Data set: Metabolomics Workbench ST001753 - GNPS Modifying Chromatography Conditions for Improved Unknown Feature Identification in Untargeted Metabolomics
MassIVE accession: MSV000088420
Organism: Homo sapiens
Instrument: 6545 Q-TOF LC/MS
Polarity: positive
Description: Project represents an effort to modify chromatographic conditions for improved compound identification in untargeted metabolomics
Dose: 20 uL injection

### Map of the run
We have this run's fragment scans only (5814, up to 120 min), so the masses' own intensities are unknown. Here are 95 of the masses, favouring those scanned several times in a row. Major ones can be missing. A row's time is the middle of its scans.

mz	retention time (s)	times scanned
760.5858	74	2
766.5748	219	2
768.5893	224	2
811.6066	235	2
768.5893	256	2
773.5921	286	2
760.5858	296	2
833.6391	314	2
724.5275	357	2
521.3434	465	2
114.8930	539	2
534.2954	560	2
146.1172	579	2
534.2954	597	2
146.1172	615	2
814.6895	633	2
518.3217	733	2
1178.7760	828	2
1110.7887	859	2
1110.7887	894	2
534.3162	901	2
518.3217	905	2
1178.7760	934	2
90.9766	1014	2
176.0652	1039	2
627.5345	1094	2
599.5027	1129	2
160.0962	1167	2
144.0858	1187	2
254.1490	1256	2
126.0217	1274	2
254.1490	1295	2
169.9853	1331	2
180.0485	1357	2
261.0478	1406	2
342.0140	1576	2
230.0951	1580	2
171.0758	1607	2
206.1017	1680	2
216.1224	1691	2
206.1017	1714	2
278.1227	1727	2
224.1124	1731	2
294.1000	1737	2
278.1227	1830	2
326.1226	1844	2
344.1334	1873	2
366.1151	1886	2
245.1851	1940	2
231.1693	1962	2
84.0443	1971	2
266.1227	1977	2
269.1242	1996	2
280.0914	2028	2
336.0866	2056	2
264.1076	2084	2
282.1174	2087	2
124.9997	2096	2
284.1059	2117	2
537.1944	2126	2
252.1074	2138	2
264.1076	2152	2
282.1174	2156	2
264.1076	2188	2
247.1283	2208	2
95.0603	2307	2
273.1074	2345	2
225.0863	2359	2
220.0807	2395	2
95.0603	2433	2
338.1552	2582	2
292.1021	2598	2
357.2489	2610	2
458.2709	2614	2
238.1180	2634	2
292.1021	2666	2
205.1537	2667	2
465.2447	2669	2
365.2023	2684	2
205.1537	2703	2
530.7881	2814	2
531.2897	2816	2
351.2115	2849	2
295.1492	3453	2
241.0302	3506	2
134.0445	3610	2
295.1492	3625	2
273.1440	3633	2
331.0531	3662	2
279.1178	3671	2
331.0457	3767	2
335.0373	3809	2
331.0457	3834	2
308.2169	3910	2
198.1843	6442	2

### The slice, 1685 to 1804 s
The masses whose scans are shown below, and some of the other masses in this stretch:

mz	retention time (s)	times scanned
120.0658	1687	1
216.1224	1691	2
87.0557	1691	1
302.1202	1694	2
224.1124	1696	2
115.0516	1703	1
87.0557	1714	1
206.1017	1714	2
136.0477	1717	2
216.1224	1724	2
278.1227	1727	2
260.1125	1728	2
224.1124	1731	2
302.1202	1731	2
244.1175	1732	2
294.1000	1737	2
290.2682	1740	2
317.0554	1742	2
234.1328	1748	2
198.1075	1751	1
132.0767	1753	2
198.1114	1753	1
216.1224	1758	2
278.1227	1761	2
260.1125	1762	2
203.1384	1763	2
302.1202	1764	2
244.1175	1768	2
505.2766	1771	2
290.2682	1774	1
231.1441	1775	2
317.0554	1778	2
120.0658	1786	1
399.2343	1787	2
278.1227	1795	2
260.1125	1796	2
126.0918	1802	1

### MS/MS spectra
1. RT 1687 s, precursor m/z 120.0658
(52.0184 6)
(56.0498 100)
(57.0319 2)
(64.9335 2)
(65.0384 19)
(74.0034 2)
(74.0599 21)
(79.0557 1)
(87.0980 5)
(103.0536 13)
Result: Tentatively threonine, CC(O)C(N)C(=O)O or a related isomer (C4H9NO3, [M+H]+).
Ranked candidates for C4H9NO3 [M+H]+: threonine, CC(O)C(N)C(=O)O 0.36; N-(1,2-dihydroxypropyl)formamide, CC(O)C(O)NC=O 0.04; other 0.60
Peak formulas, by exact mass: m/z 74.0599 C3H8NO+ (CH2O2 lost); m/z 56.0498 C3H6N+ (CH2O2 + H2O lost); m/z 52.0184 C3H2N+

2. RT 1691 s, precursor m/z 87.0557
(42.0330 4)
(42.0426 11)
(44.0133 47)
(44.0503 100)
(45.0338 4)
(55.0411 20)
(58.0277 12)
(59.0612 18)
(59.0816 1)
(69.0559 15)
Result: Ion C3H7N2O+, likely [M+H]+ of C3H6N2O; structure open.
Ranked candidates for C3H6N2O [M+H]+: 2-Imidazolidinone, O=C1NCCN1 0.32; 4-methyl-1,3-diazetidin-2-one, CC1NC(=O)N1 0.05; 4,5-dihydro-1,3-oxazol-2-amine, NC1=NCCO1 0.03; other 0.60
Peak formulas, by exact mass: m/z 59.0612 C2H7N2+ (CO lost); m/z 58.0277 C2H4NO+ (CH3N lost); m/z 44.0503 C2H6N+ (HNCO lost); m/z 44.0133 CH2NO+ (C2H5N lost); m/z 42.0330 C2H4N+ (CH3NO lost)

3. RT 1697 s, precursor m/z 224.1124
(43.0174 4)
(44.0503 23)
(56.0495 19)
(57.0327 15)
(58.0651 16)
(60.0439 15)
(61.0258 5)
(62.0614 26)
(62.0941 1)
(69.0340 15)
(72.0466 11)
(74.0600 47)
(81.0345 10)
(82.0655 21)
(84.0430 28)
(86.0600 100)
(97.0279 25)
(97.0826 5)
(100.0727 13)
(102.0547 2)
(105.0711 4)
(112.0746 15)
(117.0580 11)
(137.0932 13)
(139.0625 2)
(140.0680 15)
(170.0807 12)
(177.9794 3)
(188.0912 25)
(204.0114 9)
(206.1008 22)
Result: Ion formula C8H18NO6+; adduct and structure open.
Peak formulas, by exact mass: m/z 206.1008 C8H16NO5+ (H2O lost); m/z 188.0912 C8H14NO4+ (2 H2O lost); m/z 170.0807 C8H12NO3+ (3 H2O lost); m/z 117.0580 C8H7N+•; m/z 112.0746 C6H10NO+; m/z 97.0279 C5H5O2+; m/z 86.0600 C4H8NO+ (C4H10O5 lost); m/z 82.0655 C5H8N+; m/z 74.0600 C3H8NO+ (C5H10O5 lost); m/z 69.0340 C4H5O+; m/z 60.0439 C2H6NO+ (C6H12O5 lost); m/z 58.0651 C3H8N+ (C5H10O6 lost); m/z 57.0327 C3H5O+ (C5H13NO5 lost); m/z 56.0495 C3H6N+ (C5H12O6 lost); m/z 44.0503 C2H6N+ (C6H12O6 lost)

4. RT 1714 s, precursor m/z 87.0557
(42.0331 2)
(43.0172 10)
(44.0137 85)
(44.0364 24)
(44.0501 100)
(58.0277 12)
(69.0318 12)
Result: Ion C3H7N2O+, likely [M+H]+ of C3H6N2O; structure open.
Ranked candidates for C3H6N2O [M+H]+: 1-methyl-1,3-diazetidin-2-one, CN1CNC1=O 0.18; 2-Imidazolidinone, O=C1NCCN1 0.11; other 0.71
Peak formulas, by exact mass: m/z 58.0277 C2H4NO+ (CH3N lost); m/z 44.0501 C2H6N+ (HNCO lost); m/z 44.0137 CH2NO+ (C2H5N lost); m/z 43.0172 C2H3O+ (CH4N2 lost)

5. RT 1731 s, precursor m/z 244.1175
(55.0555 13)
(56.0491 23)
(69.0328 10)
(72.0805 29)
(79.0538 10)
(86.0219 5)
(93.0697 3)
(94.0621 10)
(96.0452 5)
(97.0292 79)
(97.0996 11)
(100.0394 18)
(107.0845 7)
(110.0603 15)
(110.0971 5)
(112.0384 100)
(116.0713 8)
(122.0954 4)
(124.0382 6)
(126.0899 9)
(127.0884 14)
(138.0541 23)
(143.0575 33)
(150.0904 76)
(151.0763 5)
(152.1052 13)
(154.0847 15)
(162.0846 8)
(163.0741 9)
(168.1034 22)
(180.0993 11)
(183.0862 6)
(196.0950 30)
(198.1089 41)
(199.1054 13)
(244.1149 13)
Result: Ion formula C11H18NO5+; adduct and structure open.
Peak formulas, by exact mass: m/z 244.1149 C11H18NO5+ (precursor); m/z 150.0904 C9H12NO+ (C2H6O4 lost); m/z 138.0541 C7H8NO2+ (C4H10O3 lost); m/z 124.0382 C6H6NO2+ (C5H12O3 lost); m/z 116.0713 C5H10NO2+ (C6H8O3 lost); m/z 112.0384 C5H6NO2+ (C6H12O3 lost); m/z 110.0971 C7H12N+ (C4H6O5 lost); m/z 110.0603 C6H8NO+ (C5H10O4 lost); m/z 107.0845 C8H11+ (C3H7NO5 lost); m/z 100.0394 C4H6NO2+ (C7H12O3 lost); m/z 97.0292 C5H5O2+ (C6H13NO3 lost); m/z 96.0452 C5H6NO+ (C6H12O4 lost); m/z 79.0538 C6H7+ (C5H11NO5 lost); m/z 72.0805 C4H10N+ (C7H8O5 lost); m/z 69.0328 C4H5O+ (C7H13NO4 lost); m/z 56.0491 C3H6N+ (C8H12O5 lost)

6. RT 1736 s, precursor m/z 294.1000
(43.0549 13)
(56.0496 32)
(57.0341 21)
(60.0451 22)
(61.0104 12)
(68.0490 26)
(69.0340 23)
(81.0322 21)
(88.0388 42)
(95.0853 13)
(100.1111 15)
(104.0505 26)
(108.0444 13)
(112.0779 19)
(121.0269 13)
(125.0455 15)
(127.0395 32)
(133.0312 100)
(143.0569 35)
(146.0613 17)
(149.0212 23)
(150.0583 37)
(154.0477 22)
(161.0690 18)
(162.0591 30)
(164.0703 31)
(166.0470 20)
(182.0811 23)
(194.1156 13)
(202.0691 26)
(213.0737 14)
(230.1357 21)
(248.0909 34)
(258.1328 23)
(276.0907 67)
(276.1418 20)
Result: Ion C11H20NO6S+, likely [M+H]+ of C11H19NO6S; structure open.
Ranked candidates: CSCCC(NC1(CO)OC(CO)C(O)C1O)C(=O)O as [M+H-H2O]+ 0.06; CSCCC(NC(=O)CCC(O)CC(=O)O)C(=O)O as [M+H]+ (in silico) 0.05; other 0.89
Peak formulas, by exact mass: m/z 276.0907 C11H18NO5S+ (H2O lost); m/z 182.0811 C9H12NO3+; m/z 164.0703 C9H10NO2+; m/z 162.0591 C6H12NO2S+ (C5H8O4 lost); m/z 150.0583 C5H12NO2S+ (C6H8O4 lost); m/z 133.0312 C5H9O2S+ (C6H11NO4 lost); m/z 127.0395 C6H7O3+ (C5H13NO3S lost); m/z 108.0444 C6H6NO+; m/z 100.1111 C6H14N+ (C5H6O6S lost); m/z 95.0853 C7H11+ (C4H9NO6S lost); m/z 88.0388 C3H6NO2+; m/z 69.0340 C4H5O+; m/z 68.0490 C4H6N+; m/z 61.0104 C2H5S+; m/z 60.0451 C2H6NO+; m/z 57.0341 C3H5O+; m/z 56.0496 C3H6N+; m/z 43.0549 C3H7+

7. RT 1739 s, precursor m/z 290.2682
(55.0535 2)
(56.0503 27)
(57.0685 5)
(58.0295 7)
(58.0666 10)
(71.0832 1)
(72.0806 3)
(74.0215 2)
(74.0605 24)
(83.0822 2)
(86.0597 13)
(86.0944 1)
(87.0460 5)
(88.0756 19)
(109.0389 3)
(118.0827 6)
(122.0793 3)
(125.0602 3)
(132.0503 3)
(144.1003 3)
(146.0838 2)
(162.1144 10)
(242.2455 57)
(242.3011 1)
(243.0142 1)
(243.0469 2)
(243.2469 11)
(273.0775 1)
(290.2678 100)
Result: Ion formula probably C16H36NO3+. A better scan would help confirm this.

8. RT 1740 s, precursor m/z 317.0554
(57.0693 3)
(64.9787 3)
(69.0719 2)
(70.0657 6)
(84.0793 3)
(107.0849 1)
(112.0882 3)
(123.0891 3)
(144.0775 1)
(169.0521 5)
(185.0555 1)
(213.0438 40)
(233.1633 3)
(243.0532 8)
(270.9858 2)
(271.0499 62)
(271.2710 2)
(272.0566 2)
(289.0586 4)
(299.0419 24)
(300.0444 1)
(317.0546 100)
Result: Losses from the precursor: CH2O2 to 271.0499. Low-mass fragments fit 70.0657 C4H8N+.

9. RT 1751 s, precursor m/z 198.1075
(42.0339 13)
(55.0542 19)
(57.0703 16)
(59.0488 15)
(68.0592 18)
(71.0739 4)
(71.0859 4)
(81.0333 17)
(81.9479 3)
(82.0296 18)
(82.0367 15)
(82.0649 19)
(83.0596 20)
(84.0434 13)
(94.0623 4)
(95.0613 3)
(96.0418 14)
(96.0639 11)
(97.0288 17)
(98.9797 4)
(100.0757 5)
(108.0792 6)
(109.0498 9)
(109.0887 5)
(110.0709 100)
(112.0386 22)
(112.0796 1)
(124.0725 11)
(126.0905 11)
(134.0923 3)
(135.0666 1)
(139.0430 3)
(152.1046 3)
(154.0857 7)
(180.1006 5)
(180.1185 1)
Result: Low-mass fragments fit 110.0709 C5H8N3+, 82.0649 C5H8N+, 57.0703 C4H9+, 55.0542 C4H7+, 42.0339 C2H4N+. Commonly read as 110.0709 (histidine immonium), though other structures fit. Tentative formulas, best first: C5H16N3O5+, score 0.17.

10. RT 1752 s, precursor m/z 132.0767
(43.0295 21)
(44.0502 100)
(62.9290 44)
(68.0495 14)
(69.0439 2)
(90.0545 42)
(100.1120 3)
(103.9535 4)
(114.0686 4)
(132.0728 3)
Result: Likely Creatine, CN(CC(=O)O)C(=N)N (C4H9N3O2, [M+H]+).
Ranked candidates for C4H9N3O2 [M+H]+: Creatine, CN(CC(=O)O)C(=N)N 0.88; other 0.12
Peak formulas, by exact mass: m/z 90.0545 C3H8NO2+ (CH2N2 lost); m/z 44.0502 C2H6N+ (C2H4N2O2 lost)

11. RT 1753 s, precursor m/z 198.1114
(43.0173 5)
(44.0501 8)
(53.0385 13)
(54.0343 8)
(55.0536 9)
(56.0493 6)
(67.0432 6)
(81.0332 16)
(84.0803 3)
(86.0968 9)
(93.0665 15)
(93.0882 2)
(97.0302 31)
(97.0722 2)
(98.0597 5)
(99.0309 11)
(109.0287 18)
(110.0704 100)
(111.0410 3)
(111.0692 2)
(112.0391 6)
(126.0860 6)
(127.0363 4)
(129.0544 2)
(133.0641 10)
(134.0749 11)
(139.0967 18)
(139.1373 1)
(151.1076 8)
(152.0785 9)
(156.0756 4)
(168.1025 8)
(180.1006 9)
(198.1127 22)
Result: Ion formula probably C10H16NO3+. A better scan would help confirm this. Much of the strong signal is not assigned to this ion.

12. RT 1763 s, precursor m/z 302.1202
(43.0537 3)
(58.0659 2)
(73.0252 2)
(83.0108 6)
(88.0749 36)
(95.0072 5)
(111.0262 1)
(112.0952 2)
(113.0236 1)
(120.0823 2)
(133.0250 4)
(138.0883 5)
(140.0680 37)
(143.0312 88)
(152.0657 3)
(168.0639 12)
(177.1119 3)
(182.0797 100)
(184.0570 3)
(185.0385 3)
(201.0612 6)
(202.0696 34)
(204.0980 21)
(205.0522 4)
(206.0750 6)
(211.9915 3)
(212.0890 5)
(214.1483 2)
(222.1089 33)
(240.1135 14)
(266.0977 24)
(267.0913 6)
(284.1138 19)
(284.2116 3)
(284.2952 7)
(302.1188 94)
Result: Ion C11H21NNaO7+, likely [M+Na]+ of C11H21NO7; structure open.
Ranked candidates for C11H21NO7 [M+Na]+: CC(C)C(NC(C=O)C(O)C(O)C(O)CO)C(=O)O 0.13; N-(1-deoxy-fructopyranos-1-yl)-valine betaine, CC(C)C(NCC1(O)OCC(O)C(O)C1O)C(=O)O 0.05; other 0.82
Peak formulas, by exact mass: m/z 302.1188 C11H21NNaO7+ (precursor); m/z 222.1089 C10H17NNaO3+ (CH4O4 lost); m/z 212.0890 C8H15NNaO4+ (C3H6O3 lost); m/z 182.0797 C7H13NNaO3+ (C4H8O4 lost); m/z 168.0639 C6H11NNaO3+ (C5H10O4 lost); m/z 143.0312 C4H8NaO4+ (C7H13NO3 lost); m/z 140.0680 C5H11NNaO2+ (C6H10O5 lost); m/z 138.0883 C6H13NNaO+ (C5H8O6 lost); m/z 88.0749 C4H10NO+; m/z 83.0108 C2H4NaO2+

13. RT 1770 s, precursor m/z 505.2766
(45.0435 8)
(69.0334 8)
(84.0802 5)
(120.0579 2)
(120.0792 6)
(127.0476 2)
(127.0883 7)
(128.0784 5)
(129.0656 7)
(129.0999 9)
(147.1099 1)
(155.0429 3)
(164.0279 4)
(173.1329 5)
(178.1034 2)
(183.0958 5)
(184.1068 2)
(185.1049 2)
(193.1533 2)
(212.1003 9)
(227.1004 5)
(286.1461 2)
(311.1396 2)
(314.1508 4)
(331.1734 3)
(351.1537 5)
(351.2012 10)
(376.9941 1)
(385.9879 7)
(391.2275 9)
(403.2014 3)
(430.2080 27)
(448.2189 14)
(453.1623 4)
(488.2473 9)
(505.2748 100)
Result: Low-mass fragments fit 173.1329 C13H17+, 129.0656 C5H9N2O2+, 84.0802 C5H10N+. Commonly read as 84.0802 (lysine or pipecolate immonium), though other structures fit. Tentative formulas, best first: C24H37N6O6+, score 0.10.

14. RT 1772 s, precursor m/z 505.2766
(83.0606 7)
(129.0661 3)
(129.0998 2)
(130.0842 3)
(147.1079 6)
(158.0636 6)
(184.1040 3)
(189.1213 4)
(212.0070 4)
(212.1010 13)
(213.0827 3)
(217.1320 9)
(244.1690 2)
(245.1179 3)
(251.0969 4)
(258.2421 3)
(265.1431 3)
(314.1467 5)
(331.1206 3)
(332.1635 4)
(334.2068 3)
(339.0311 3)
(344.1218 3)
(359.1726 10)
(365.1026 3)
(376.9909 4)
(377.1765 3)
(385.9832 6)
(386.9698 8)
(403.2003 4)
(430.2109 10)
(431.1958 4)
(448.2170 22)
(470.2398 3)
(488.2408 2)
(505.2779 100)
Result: Losses from the precursor: H2O + NH3 to 470.2398. Low-mass fragments fit 83.0606 C4H7N2+.

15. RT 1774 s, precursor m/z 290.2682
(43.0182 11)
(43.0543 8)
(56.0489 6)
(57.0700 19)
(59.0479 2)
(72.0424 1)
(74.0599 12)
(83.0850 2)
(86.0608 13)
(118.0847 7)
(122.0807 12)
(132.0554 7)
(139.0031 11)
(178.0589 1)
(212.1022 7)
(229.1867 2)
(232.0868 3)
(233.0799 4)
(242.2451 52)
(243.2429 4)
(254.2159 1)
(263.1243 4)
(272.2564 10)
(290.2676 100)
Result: Ion C16H36NO3+, likely [M+H]+ of C16H35NO3; structure open. A better scan would help confirm this.
Peak formulas, by exact mass: m/z 290.2676 C16H36NO3+ (precursor); m/z 272.2564 C16H34NO2+ (H2O lost); m/z 122.0807 C4H12NO3+ (C12H24 lost); m/z 86.0608 C4H8NO+; m/z 83.0850 C6H11+; m/z 74.0599 C3H8NO+; m/z 57.0700 C4H9+; m/z 56.0489 C3H6N+; m/z 43.0543 C3H7+; m/z 43.0182 C2H3O+

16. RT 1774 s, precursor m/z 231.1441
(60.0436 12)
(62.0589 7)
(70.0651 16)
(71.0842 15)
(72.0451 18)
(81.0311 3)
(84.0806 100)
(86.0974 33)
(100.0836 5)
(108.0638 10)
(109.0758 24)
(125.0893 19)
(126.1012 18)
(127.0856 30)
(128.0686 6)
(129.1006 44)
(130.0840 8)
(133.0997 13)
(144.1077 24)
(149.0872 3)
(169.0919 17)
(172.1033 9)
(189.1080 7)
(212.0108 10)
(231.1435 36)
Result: Ion C9H19N4O3+, likely [M+H]+ of C9H18N4O3; structure open. A better scan would help confirm this.
Ranked candidates for C9H18N4O3 [M+H]+: 2-acetamido-6-(diaminomethylideneamino)hexanoic acid, CC(=O)NC(CCCCN=C(N)N)C(=O)O 0.42; other 0.58
Peak formulas, by exact mass: m/z 231.1435 C9H19N4O3+ (precursor); m/z 127.0856 C6H11N2O+ (C3H8N2O2 lost); m/z 109.0758 C6H9N2+ (C3H10N2O3 lost); m/z 86.0974 C5H12N+ (C4H7N3O3 lost); m/z 84.0806 C5H10N+ (C4H9N3O3 lost); m/z 72.0451 C3H6NO+ (C6H13N3O2 lost); m/z 70.0651 C4H8N+ (C5H11N3O3 lost); m/z 60.0436 C2H6NO+ (C7H13N3O2 lost)

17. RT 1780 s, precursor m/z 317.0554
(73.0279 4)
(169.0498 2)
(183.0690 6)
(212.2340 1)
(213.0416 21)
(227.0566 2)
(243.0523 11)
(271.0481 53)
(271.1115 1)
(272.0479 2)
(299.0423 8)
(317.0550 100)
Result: Low-mass fragments fit 73.0279 C3H5O2+. Tentative formulas, best first: C15H10FN2O5+, score 0.68; C10H13N4O6S+, score 0.13. If right, neutral C15H9FN2O5, [M+H]+.

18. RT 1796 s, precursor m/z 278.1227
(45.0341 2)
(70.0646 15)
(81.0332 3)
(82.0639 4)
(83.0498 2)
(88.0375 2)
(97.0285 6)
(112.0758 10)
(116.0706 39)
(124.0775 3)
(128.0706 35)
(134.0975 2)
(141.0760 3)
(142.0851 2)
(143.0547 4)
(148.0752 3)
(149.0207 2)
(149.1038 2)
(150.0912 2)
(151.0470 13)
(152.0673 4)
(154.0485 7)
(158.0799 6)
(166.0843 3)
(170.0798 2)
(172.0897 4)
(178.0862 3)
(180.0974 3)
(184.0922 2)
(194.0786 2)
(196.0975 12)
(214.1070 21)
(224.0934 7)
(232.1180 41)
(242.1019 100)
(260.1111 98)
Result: Level 3: related to the [M+H]+ ion of a known compound, CC(C)CC(NC(C=O)C(O)C(O)C(O)CO)C(=O)O, with -CH4 (-16.0313 Da). Ion C11H20NO7+, neutral C11H19NO7. The link is tentative.
Peak formulas, by exact mass: m/z 260.1111 C11H18NO6+ (H2O lost); m/z 242.1019 C11H16NO5+ (2 H2O lost); m/z 232.1180 C10H18NO5+ (CH2O2 lost); m/z 214.1070 C10H16NO4+ (CH2O2 + H2O lost); m/z 196.0975 C10H14NO3+; m/z 178.0862 C10H12NO2+; m/z 150.0912 C9H12NO+; m/z 148.0752 C9H10NO+; m/z 142.0851 C7H12NO2+ (C4H8O5 lost); m/z 116.0706 C5H10NO2+ (C6H10O5 lost); m/z 112.0758 C6H10NO+ (C5H10O6 lost); m/z 97.0285 C5H5O2+ (C6H15NO5 lost); m/z 70.0646 C4H8N+

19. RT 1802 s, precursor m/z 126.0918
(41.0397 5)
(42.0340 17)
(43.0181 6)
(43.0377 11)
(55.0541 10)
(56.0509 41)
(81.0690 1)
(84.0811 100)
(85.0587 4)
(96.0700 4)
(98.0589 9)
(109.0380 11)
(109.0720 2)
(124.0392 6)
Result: Ion formula probably C7H12NO+. May be an in-source fragment.
Peak formulas, by exact mass: m/z 84.0811 C5H10N+ (C2H2O lost); m/z 55.0541 C4H7+ (C3H5NO lost); m/z 43.0181 C2H3O+ (C5H9N lost); m/z 42.0340 C2H4N+ (C5H8O lost)

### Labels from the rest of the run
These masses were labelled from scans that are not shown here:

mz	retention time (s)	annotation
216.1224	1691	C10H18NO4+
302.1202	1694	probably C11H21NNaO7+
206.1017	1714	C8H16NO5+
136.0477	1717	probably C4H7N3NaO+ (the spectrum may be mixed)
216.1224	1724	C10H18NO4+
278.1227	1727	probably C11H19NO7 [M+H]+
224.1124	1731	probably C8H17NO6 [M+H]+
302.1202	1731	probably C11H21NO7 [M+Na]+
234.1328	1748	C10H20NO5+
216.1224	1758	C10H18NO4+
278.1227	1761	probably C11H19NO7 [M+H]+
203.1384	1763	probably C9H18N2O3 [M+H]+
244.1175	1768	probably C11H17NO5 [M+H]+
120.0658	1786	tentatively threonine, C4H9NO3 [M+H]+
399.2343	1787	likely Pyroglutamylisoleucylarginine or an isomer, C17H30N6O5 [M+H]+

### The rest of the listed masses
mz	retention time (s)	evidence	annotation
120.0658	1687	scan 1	tentatively threonine or an isomer, C4H9NO3 [M+H]+
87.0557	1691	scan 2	probably C3H6N2O [M+H]+
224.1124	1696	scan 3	C8H18NO6+
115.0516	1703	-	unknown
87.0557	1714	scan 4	probably C3H6N2O [M+H]+
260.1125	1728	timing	probably [M+H-H2O]+ of the molecule that gives 278.1227 (C11H19NO7)
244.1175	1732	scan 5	C11H18NO5+
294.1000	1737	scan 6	probably C11H19NO6S [M+H]+
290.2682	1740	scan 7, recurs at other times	tentatively C16H36NO3+ (perhaps background, or a peak's tail)
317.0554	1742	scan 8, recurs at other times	unknown (perhaps background, or a peak's tail)
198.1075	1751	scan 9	unknown
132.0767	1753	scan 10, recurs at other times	likely Creatine, C4H9N3O2 [M+H]+ (perhaps background, or a peak's tail)
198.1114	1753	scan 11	tentatively C10H16NO3+ (the spectrum may be mixed)
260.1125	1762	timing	probably [M+H-H2O]+ of the molecule that gives 278.1227 (C11H19NO7)
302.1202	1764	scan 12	probably C11H21NO7 [M+Na]+
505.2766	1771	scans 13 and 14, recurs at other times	unknown (perhaps background, or a peak's tail)
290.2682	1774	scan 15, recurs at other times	probably C16H35NO3 [M+H]+ (perhaps background, or a peak's tail)
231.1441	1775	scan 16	probably C9H18N4O3 [M+H]+
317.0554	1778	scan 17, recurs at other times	unknown (perhaps background, or a peak's tail)
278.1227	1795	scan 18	probably C11H19NO7 [M+H]+
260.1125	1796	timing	probably [M+H-H2O]+ of the molecule that gives 278.1227 (C11H19NO7)
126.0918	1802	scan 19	tentatively C7H12NO+

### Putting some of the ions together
- At 1727 s, 2 masses probably come from one molecule, C11H19NO7: 278.1227 [M+H]+ and 260.1125 [M+H-H2O]+.
- At 1761 s, 2 masses probably come from one molecule, C11H19NO7: 278.1227 [M+H]+ and 260.1125 [M+H-H2O]+.
- At 1795 s, 2 masses probably come from one molecule, C11H19NO7: 278.1227 [M+H]+ and 260.1125 [M+H-H2O]+.